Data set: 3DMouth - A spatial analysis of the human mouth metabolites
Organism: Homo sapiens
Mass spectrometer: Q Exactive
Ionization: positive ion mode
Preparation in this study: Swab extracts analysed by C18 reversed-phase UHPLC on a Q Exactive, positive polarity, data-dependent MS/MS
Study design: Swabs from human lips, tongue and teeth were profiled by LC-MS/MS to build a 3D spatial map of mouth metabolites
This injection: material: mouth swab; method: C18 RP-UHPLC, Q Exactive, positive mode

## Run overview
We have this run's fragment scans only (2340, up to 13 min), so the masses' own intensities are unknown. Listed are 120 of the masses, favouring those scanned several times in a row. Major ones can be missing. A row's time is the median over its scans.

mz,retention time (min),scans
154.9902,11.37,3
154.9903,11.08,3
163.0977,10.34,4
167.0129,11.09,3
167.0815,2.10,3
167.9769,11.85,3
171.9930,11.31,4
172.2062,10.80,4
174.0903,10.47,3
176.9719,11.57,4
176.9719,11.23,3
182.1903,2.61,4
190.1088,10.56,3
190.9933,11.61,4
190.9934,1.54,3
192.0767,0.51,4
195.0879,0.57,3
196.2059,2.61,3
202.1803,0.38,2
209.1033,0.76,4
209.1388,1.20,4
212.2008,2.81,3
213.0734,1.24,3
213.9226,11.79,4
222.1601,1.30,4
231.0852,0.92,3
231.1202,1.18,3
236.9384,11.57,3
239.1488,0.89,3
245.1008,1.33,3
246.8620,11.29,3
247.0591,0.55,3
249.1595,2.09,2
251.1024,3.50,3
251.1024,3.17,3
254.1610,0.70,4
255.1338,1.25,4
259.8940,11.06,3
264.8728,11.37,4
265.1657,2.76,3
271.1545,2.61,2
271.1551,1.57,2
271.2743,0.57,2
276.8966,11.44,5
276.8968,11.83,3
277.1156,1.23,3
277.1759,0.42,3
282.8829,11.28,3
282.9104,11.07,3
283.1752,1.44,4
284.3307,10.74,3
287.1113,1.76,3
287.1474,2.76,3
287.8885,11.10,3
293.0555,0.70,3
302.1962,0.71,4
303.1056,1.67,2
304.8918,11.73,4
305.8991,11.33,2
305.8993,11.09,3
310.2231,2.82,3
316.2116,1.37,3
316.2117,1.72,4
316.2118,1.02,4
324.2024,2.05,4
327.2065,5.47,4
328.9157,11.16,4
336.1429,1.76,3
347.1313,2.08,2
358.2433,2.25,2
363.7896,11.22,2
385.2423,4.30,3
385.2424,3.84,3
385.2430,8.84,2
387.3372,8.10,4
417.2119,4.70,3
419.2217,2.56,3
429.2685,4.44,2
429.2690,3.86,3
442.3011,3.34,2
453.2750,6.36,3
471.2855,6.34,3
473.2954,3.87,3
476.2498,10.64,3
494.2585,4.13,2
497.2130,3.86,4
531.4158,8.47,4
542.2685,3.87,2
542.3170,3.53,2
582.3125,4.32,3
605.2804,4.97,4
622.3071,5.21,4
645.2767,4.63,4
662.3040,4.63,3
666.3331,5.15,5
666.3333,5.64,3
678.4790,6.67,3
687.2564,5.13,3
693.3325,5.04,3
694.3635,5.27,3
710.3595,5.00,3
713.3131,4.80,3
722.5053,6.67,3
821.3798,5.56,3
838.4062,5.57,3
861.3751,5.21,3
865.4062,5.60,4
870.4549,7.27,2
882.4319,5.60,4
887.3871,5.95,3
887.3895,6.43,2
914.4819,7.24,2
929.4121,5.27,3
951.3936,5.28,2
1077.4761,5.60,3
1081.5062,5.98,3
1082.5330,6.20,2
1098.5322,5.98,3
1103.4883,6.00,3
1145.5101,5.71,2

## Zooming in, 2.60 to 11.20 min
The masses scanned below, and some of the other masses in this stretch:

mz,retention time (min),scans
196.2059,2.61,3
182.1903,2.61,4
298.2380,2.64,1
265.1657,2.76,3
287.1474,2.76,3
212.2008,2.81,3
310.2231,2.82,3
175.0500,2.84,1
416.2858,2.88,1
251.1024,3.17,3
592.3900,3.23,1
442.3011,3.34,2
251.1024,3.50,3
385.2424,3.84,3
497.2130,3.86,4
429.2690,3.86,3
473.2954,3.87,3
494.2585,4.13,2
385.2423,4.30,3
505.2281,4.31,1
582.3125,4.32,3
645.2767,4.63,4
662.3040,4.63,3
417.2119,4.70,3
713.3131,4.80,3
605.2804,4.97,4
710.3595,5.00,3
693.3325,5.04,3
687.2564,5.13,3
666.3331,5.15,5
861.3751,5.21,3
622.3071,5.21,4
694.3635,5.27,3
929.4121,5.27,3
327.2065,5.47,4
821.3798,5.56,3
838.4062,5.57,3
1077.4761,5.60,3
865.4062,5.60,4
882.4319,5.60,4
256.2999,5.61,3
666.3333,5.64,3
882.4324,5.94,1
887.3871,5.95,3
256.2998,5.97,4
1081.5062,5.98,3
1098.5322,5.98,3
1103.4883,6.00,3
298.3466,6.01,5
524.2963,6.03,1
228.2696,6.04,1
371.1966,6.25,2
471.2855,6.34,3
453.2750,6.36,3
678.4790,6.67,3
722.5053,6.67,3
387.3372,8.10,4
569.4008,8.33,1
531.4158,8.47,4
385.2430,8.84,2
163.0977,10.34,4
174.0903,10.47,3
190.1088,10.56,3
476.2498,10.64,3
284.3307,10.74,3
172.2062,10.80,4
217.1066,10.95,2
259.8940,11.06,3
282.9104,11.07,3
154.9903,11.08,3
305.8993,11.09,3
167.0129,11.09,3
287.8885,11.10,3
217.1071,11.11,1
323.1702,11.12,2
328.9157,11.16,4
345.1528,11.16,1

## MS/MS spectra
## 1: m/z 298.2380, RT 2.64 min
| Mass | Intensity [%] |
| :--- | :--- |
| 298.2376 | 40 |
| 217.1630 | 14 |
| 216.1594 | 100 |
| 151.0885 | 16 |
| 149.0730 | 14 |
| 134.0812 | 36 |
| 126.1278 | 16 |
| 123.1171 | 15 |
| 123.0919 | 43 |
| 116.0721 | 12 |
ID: Composition C17H32NO3+; not identified further.
Annotated peaks:
116.0721: C5H10NO2+
123.1171: C9H15+
126.1278: C8H16N+
134.0812: C5H12NO3+
216.1594: C11H22NO3+ (C6H10 lost)
298.2376: C17H32NO3+ (precursor)

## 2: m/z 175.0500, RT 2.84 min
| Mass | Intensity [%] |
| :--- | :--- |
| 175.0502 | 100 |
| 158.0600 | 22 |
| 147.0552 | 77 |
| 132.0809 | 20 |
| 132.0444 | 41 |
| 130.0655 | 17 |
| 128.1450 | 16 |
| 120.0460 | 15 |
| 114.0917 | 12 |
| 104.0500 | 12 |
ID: Ion C9H7N2O2+, likely [M+H]+ of C9H6N2O2; structure open.
Annotated peaks:
104.0500: C7H6N+ (C2HNO2 lost)
120.0460: C7H6NO+ (C2HNO lost)
132.0444: C8H6NO+ (HNCO lost)
147.0552: C8H7N2O+ (CO lost)
175.0502: C9H7N2O2+ (precursor)

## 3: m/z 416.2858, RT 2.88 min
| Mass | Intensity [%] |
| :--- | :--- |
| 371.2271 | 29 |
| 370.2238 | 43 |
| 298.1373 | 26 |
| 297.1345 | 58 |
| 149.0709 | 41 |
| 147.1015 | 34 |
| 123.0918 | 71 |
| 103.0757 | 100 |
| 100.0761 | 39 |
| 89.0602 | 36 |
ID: Composition C18H42NO9+; not identified further.
Annotated peaks:
89.0602: C4H9O2+
103.0757: C5H11O2+
147.1015: C7H15O3+
371.2271: C16H35O9+ (C2H7N lost)

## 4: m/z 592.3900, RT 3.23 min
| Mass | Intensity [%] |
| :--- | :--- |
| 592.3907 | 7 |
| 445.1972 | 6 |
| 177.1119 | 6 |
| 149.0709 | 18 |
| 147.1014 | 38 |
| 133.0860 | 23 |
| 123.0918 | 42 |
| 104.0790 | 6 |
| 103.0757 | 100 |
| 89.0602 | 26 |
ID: Composition C26H58NO13+; not identified further. Another ion of the same compound would help confirm this.
Annotated peaks:
89.0602: C4H9O2+
103.0757: C5H11O2+
147.1014: C7H15O3+
177.1119: C8H17O4+
592.3907: C26H58NO13+ (precursor)

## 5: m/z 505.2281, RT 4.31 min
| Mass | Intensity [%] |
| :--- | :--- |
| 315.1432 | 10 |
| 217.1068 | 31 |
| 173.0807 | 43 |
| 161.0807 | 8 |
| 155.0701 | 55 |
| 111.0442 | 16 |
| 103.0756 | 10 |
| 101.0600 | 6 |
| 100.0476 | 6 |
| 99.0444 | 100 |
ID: Composition C23H37O12+; not identified further.
Annotated peaks:
99.0444: C5H7O2+
101.0600: C5H9O2+
103.0756: C5H11O2+
111.0442: C6H7O2+
161.0807: C7H13O4+
217.1068: C10H17O5+
315.1432: C15H23O7+

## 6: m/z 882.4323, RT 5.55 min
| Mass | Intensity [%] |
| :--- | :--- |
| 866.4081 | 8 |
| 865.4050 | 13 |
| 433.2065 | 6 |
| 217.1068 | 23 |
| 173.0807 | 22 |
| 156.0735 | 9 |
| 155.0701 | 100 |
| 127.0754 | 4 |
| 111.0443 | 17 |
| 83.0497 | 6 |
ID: Ion C40H68NO20+, likely [M+NH4]+ of C40H64O20; structure open.
Annotated peaks:
83.0497: C5H7O+
111.0443: C6H7O2+
127.0754: C7H11O2+
217.1068: C10H17O5+
865.4050: C40H65O20+ (NH3 lost)
866.4081: C39H64NO20+ (CH4 lost)

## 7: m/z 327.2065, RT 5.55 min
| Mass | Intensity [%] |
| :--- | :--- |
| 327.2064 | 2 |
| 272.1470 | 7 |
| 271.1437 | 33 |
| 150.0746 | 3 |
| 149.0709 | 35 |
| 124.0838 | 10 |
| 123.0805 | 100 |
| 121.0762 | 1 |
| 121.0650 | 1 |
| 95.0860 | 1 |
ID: Ion C20H27N2O2+, likely [M+H]+ of C20H26N2O2; structure open. Class: Benzene and substituted derivatives.
Annotated peaks:
123.0805: C8H11O+
149.0709: C8H9N2O+
271.1437: C16H19N2O2+ (C4H8 lost)
327.2064: C20H27N2O2+ (precursor)

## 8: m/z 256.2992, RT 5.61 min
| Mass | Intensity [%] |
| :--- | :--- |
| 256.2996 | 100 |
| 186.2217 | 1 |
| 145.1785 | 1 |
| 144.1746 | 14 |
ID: Composition C17H38N+; not identified further.
Annotated peaks:
144.1746: C9H22N+
186.2217: C12H28N+ (C5H10 lost)
256.2996: C17H38N+ (precursor)

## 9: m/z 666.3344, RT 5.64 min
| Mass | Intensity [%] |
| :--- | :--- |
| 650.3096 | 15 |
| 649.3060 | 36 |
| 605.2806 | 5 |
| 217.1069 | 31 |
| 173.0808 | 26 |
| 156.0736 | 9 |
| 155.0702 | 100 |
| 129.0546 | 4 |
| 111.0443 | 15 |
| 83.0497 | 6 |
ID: Ion C30H52NO15+, likely [M+NH4]+ of C30H48O15; structure open. Class: Carboxylic acids and derivatives.
Structure candidates for C30H48O15 [M+NH4]+, most likely first:
O=C1CCCCC(=O)OCCOCCOC(=O)CCCCC(=O)OCCOCCOC(=O)CCCCC(=O)OCCOCCO1 (in silico): 21%
other: 79%
Annotated peaks:
83.0497: C5H7O+
111.0443: C6H7O2+
129.0546: C6H9O3+
217.1069: C10H17O5+
605.2806: C28H45O14+ (C2H7NO lost)
649.3060: C30H49O15+ (NH3 lost)

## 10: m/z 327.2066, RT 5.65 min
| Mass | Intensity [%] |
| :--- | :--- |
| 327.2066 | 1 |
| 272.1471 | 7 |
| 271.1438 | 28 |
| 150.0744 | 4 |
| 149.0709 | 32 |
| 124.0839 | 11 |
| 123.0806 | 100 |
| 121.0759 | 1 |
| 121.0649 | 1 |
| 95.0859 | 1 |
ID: Ion C20H27N2O2+, likely [M+H]+ of C20H26N2O2; structure open. Class: Benzene and substituted derivatives.
Annotated peaks:
123.0806: C8H11O+
149.0709: C8H9N2O+
271.1438: C16H19N2O2+ (C4H8 lost)
327.2066: C20H27N2O2+ (precursor)

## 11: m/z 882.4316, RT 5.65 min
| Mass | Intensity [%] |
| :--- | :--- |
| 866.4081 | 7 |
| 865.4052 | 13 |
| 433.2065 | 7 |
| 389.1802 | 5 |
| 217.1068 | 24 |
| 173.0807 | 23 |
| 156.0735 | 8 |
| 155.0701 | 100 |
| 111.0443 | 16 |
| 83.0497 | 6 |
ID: Ion C40H68NO20+, likely [M+NH4]+ of C40H64O20; structure open.
Annotated peaks:
83.0497: C5H7O+
111.0443: C6H7O2+
217.1068: C10H17O5+
389.1802: C18H29O9+
865.4052: C40H65O20+ (NH3 lost)
866.4081: C39H64NO20+ (CH4 lost)

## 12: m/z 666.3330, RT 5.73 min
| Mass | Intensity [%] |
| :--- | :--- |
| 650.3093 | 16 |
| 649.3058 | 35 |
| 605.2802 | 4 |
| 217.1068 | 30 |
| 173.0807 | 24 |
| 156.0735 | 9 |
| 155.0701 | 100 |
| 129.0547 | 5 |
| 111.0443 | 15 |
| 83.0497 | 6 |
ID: Ion C30H52NO15+, likely [M+NH4]+ of C30H48O15; structure open.
Structure candidates for C30H48O15 [M+NH4]+, most likely first:
O=C1CCCCC(=O)OCCOCCOC(=O)CCCCC(=O)OCCOCCOC(=O)CCCCC(=O)OCCOCCO1 (in silico): 21%
other: 79%
Annotated peaks:
83.0497: C5H7O+
111.0443: C6H7O2+
129.0547: C6H9O3+
217.1068: C10H17O5+
605.2802: C28H45O14+ (C2H7NO lost)
649.3058: C30H49O15+ (NH3 lost)

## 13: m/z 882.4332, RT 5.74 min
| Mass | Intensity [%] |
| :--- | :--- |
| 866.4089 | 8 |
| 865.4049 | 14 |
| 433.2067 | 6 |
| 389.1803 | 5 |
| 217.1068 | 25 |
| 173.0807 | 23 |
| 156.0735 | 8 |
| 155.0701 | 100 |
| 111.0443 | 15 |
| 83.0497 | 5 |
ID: Ion C40H68NO20+, likely [M+NH4]+ of C40H64O20; structure open.
Annotated peaks:
83.0497: C5H7O+
111.0443: C6H7O2+
217.1068: C10H17O5+
389.1803: C18H29O9+
865.4049: C40H65O20+ (NH3 lost)
866.4089: C39H64NO20+ (CH4 lost)

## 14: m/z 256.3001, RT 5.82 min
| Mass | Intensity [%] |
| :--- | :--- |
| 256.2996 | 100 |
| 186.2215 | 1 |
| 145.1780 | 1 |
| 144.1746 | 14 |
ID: Composition C17H38N+; not identified further.
Annotated peaks:
144.1746: C9H22N+
186.2215: C12H28N+ (C5H10 lost)
256.2996: C17H38N+ (precursor)

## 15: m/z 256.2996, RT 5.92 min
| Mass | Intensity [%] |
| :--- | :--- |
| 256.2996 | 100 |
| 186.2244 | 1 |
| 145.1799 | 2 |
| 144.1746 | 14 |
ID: Composition C17H38N+; not identified further.
Annotated peaks:
144.1746: C9H22N+
256.2996: C17H38N+ (precursor)

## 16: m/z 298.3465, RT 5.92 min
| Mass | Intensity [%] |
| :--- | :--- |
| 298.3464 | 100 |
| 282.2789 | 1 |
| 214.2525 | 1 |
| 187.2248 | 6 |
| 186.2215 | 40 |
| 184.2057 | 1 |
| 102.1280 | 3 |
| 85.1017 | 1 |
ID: Composition C20H44N+; not identified further.
Annotated peaks:
102.1280: C6H16N+
186.2215: C12H28N+
298.3464: C20H44N+ (precursor)

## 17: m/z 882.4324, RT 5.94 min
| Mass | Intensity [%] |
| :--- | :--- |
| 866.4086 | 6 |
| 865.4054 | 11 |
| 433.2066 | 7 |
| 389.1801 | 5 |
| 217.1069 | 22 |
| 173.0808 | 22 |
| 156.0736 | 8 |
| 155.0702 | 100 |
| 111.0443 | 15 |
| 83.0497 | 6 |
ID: Ion C40H68NO20+, likely [M+NH4]+ of C40H64O20; structure open.
Annotated peaks:
83.0497: C5H7O+
111.0443: C6H7O2+
217.1069: C10H17O5+
865.4054: C40H65O20+ (NH3 lost)

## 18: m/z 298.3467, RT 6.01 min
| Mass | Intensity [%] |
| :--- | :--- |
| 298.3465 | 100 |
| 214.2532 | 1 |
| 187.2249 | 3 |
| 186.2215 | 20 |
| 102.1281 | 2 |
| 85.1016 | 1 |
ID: Composition C20H44N+; not identified further.
Annotated peaks:
102.1281: C6H16N+
186.2215: C12H28N+
298.3465: C20H44N+ (precursor)

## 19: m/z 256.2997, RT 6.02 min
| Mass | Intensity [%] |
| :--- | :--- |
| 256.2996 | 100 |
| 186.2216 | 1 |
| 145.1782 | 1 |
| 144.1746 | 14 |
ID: Composition C17H38N+; not identified further. Class: Organonitrogen compounds.
Annotated peaks:
144.1746: C9H22N+
186.2216: C12H28N+ (C5H10 lost)
256.2996: C17H38N+ (precursor)

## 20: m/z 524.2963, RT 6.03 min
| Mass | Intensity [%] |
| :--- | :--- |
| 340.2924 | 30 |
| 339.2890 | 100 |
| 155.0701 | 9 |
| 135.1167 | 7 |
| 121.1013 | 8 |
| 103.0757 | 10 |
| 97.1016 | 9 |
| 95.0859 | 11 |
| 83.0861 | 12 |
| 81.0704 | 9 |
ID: Composition C24H47NO9P+; not identified further.
Annotated peaks:
81.0704: C6H9+
83.0861: C6H11+
95.0859: C7H11+
97.1016: C7H13+
103.0757: C5H11O2+
121.1013: C9H13+
135.1167: C10H15+
339.2890: C21H39O3+

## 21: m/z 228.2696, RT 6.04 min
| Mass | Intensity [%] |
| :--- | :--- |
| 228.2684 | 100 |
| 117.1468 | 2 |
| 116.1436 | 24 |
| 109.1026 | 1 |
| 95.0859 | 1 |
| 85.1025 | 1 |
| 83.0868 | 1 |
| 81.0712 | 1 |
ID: Composition C15H34N+; not identified further.
Annotated peaks:
116.1436: C7H18N+
228.2684: C15H34N+ (precursor)

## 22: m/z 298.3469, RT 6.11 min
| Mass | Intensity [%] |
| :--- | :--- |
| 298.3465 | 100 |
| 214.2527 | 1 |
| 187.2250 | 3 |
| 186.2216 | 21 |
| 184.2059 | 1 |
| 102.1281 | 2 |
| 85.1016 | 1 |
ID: Composition C20H44N+; not identified further.
Annotated peaks:
102.1281: C6H16N+
186.2216: C12H28N+
298.3465: C20H44N+ (precursor)

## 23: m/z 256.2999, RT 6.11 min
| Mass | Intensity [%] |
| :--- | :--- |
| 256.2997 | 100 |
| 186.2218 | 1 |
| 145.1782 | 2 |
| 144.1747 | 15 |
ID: Composition C17H38N+; not identified further.
Annotated peaks:
144.1747: C9H22N+
186.2218: C12H28N+ (C5H10 lost)
256.2997: C17H38N+ (precursor)

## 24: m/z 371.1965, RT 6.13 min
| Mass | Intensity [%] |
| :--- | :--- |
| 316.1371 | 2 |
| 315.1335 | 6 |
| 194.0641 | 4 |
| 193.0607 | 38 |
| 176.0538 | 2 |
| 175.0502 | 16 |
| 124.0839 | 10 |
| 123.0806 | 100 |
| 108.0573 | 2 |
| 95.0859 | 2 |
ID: Ion C21H27N2O4+, likely [M+H]+ of C21H26N2O4; structure open.
Annotated peaks:
123.0806: C8H11O+
175.0502: C9H7N2O2+
193.0607: C9H9N2O3+
315.1335: C17H19N2O4+ (C4H8 lost)

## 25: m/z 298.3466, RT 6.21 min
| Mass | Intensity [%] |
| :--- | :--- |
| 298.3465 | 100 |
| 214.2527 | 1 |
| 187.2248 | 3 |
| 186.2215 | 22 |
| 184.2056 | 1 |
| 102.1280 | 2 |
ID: Composition C20H44N+; not identified further.
Annotated peaks:
102.1280: C6H16N+
186.2215: C12H28N+
298.3465: C20H44N+ (precursor)

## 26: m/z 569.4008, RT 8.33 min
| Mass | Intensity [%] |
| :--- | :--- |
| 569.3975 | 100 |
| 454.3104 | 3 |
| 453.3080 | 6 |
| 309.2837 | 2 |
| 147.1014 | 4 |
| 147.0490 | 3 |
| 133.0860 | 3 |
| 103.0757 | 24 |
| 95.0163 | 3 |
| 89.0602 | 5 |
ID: Ion C30H58NaO8+, likely [M+Na]+ of C30H58O8; structure open. Another ion of the same compound would help confirm this.
Annotated peaks:
103.0757: C5H11O2+
147.1014: C7H15O3+
569.3975: C30H58NaO8+ (precursor)

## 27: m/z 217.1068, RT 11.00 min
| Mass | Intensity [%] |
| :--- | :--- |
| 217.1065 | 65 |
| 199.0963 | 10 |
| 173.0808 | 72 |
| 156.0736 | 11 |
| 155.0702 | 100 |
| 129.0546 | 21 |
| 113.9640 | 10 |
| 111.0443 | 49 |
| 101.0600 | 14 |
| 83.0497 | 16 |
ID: Composition C10H17O5+; not identified further.
Annotated peaks:
83.0497: C5H7O+
101.0600: C5H9O2+
111.0443: C6H7O2+
129.0546: C6H9O3+ (C4H8O2 lost)
199.0963: C10H15O4+ (H2O lost)
217.1065: C10H17O5+ (precursor)

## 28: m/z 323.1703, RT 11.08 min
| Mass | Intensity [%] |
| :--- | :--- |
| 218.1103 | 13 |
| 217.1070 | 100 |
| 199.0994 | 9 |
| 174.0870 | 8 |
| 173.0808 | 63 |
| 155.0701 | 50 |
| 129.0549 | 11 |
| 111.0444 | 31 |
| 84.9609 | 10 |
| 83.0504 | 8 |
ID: Composition C14H27O8+; not identified further.
Annotated peaks:
83.0504: C5H7O+
111.0444: C6H7O2+
129.0549: C6H9O3+
217.1070: C10H17O5+

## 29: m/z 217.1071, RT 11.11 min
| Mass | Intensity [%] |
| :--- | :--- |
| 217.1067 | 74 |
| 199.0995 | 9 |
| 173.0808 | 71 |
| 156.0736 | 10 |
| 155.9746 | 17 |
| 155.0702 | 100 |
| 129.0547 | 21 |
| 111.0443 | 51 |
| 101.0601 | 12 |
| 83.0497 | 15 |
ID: Composition C10H17O5+; not identified further.
Annotated peaks:
83.0497: C5H7O+
101.0601: C5H9O2+
111.0443: C6H7O2+
129.0547: C6H9O3+ (C4H8O2 lost)
217.1067: C10H17O5+ (precursor)

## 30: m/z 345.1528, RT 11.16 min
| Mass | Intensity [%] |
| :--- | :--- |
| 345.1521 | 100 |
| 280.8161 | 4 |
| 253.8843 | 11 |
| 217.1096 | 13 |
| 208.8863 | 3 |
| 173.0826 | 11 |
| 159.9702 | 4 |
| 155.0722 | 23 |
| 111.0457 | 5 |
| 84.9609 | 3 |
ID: Composition C16H25O8+; not identified further. Another ion of the same compound would help confirm this.
Annotated peaks:
111.0457: C6H7O2+
217.1096: C10H17O5+
345.1521: C16H25O8+ (precursor)

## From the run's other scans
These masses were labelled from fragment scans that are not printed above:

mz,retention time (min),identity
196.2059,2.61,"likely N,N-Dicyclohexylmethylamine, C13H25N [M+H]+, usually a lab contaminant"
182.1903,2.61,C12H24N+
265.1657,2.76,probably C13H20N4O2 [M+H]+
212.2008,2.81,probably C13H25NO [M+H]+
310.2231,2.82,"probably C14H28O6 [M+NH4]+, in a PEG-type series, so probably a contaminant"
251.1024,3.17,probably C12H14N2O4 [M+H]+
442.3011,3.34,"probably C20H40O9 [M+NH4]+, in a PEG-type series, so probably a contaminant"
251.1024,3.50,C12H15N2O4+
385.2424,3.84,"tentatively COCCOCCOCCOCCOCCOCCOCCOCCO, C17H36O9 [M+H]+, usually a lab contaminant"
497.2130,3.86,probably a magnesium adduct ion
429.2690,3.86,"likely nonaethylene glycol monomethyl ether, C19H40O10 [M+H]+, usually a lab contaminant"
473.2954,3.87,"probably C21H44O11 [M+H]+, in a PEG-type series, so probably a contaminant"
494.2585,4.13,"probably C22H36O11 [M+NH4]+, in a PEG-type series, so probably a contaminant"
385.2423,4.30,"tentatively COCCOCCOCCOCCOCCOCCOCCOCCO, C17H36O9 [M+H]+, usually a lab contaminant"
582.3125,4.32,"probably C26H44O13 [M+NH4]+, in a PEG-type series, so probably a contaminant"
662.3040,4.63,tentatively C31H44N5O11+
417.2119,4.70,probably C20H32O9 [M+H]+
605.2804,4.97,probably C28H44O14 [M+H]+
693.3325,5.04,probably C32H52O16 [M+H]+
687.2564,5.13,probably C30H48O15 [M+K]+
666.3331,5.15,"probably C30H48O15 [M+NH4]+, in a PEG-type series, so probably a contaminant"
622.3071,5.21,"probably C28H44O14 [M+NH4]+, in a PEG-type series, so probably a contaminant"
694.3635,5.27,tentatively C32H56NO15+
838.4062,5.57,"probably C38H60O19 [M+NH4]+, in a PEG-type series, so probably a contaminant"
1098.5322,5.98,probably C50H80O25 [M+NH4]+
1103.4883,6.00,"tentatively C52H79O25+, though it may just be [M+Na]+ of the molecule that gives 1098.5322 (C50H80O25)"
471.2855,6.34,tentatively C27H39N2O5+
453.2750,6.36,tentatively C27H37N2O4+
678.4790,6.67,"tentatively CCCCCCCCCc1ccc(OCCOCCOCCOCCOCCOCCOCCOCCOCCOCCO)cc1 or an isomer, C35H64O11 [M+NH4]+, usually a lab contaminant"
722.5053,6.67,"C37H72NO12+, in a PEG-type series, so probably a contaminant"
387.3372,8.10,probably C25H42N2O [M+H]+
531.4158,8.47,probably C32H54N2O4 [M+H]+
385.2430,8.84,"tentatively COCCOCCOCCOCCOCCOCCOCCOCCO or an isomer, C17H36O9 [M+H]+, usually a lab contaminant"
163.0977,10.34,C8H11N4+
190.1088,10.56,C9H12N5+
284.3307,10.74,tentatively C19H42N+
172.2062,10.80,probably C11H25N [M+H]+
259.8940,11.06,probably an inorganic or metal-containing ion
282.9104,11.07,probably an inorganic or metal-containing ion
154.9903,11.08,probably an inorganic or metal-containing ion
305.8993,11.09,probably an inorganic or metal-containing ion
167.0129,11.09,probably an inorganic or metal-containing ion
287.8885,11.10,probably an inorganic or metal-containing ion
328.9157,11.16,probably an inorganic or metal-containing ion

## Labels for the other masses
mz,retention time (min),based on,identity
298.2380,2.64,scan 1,C17H32NO3+
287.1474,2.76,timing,probably [M+Na]+ of the molecule that gives 265.1657 (C13H20N4O2)
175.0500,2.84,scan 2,probably C9H6N2O2 [M+H]+
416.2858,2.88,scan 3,C18H42NO9+
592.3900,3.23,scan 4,probably C26H58NO13+
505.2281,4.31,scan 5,C23H37O12+
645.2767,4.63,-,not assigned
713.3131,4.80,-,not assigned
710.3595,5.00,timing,probably [M+NH4]+ of the molecule that gives 693.3325 (C32H52O16)
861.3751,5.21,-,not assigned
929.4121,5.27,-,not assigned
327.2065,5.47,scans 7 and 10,probably C20H26N2O2 [M+H]+
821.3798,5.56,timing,"probably [M+H]+ of the molecule that gives 838.4062 (C38H60O19), in a PEG-type series, so probably a contaminant"
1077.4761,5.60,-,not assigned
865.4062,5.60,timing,"probably [M+H]+ of the molecule that gives 882.4319 (C40H64O20), in a PEG-type series, so probably a contaminant"
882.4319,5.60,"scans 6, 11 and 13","probably C40H64O20 [M+NH4]+, in a PEG-type series, so probably a contaminant"
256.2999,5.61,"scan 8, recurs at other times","C17H38N+ (perhaps background, or a peak's tail)"
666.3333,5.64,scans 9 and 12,probably C30H48O15 [M+NH4]+
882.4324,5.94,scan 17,"probably C40H64O20 [M+NH4]+, in a PEG-type series, so probably a contaminant"
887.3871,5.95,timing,"probably [M+Na]+ of the molecule that gives 882.4324 (C40H64O20), in a PEG-type series, so probably a contaminant"
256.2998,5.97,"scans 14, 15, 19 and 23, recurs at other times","C17H38N+ (perhaps background, or a peak's tail)"
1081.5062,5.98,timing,probably [M+H]+ of the molecule that gives 1098.5322 (C50H80O25)
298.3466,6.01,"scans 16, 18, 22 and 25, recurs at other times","C20H44N+ (perhaps background, or a peak's tail)"
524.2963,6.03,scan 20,C24H47NO9P+
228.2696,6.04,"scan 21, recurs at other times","C15H34N+ (perhaps background, or a peak's tail)"
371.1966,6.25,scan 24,probably C21H26N2O4 [M+H]+
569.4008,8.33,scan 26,probably C30H58O8 [M+Na]+
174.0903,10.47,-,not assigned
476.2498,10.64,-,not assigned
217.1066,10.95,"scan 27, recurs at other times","C10H17O5+ (perhaps background, or a peak's tail)"
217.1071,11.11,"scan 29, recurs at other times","C10H17O5+ (perhaps background, or a peak's tail)"
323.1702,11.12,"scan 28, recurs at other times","C14H27O8+ (perhaps background, or a peak's tail)"
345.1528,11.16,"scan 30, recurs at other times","probably C16H25O8+ (perhaps background, or a peak's tail)"

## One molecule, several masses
- At 2.76 min, 2 masses probably come from one molecule, C13H20N4O2: 265.1657 [M+H]+ and 287.1474 [M+Na]+.
- At 5.04 min, 2 masses probably come from one molecule, C32H52O16: 693.3325 [M+H]+ and 710.3595 [M+NH4]+.
- At 5.57 min, 2 masses probably come from one molecule, C38H60O19, in a PEG-type series, so probably a contaminant: 838.4062 [M+NH4]+ and 821.3798 [M+H]+.
- At 5.60 min, 2 masses probably come from one molecule, C40H64O20, in a PEG-type series, so probably a contaminant: 882.4319 [M+NH4]+ and 865.4062 [M+H]+.
- At 5.94 min, 2 masses probably come from one molecule, C40H64O20, in a PEG-type series, so probably a contaminant: 882.4324 [M+NH4]+ and 887.3871 [M+Na]+.
- At 5.98 min, 2 masses probably come from one molecule, C50H80O25: 1098.5322 [M+NH4]+ and 1081.5062 [M+H]+.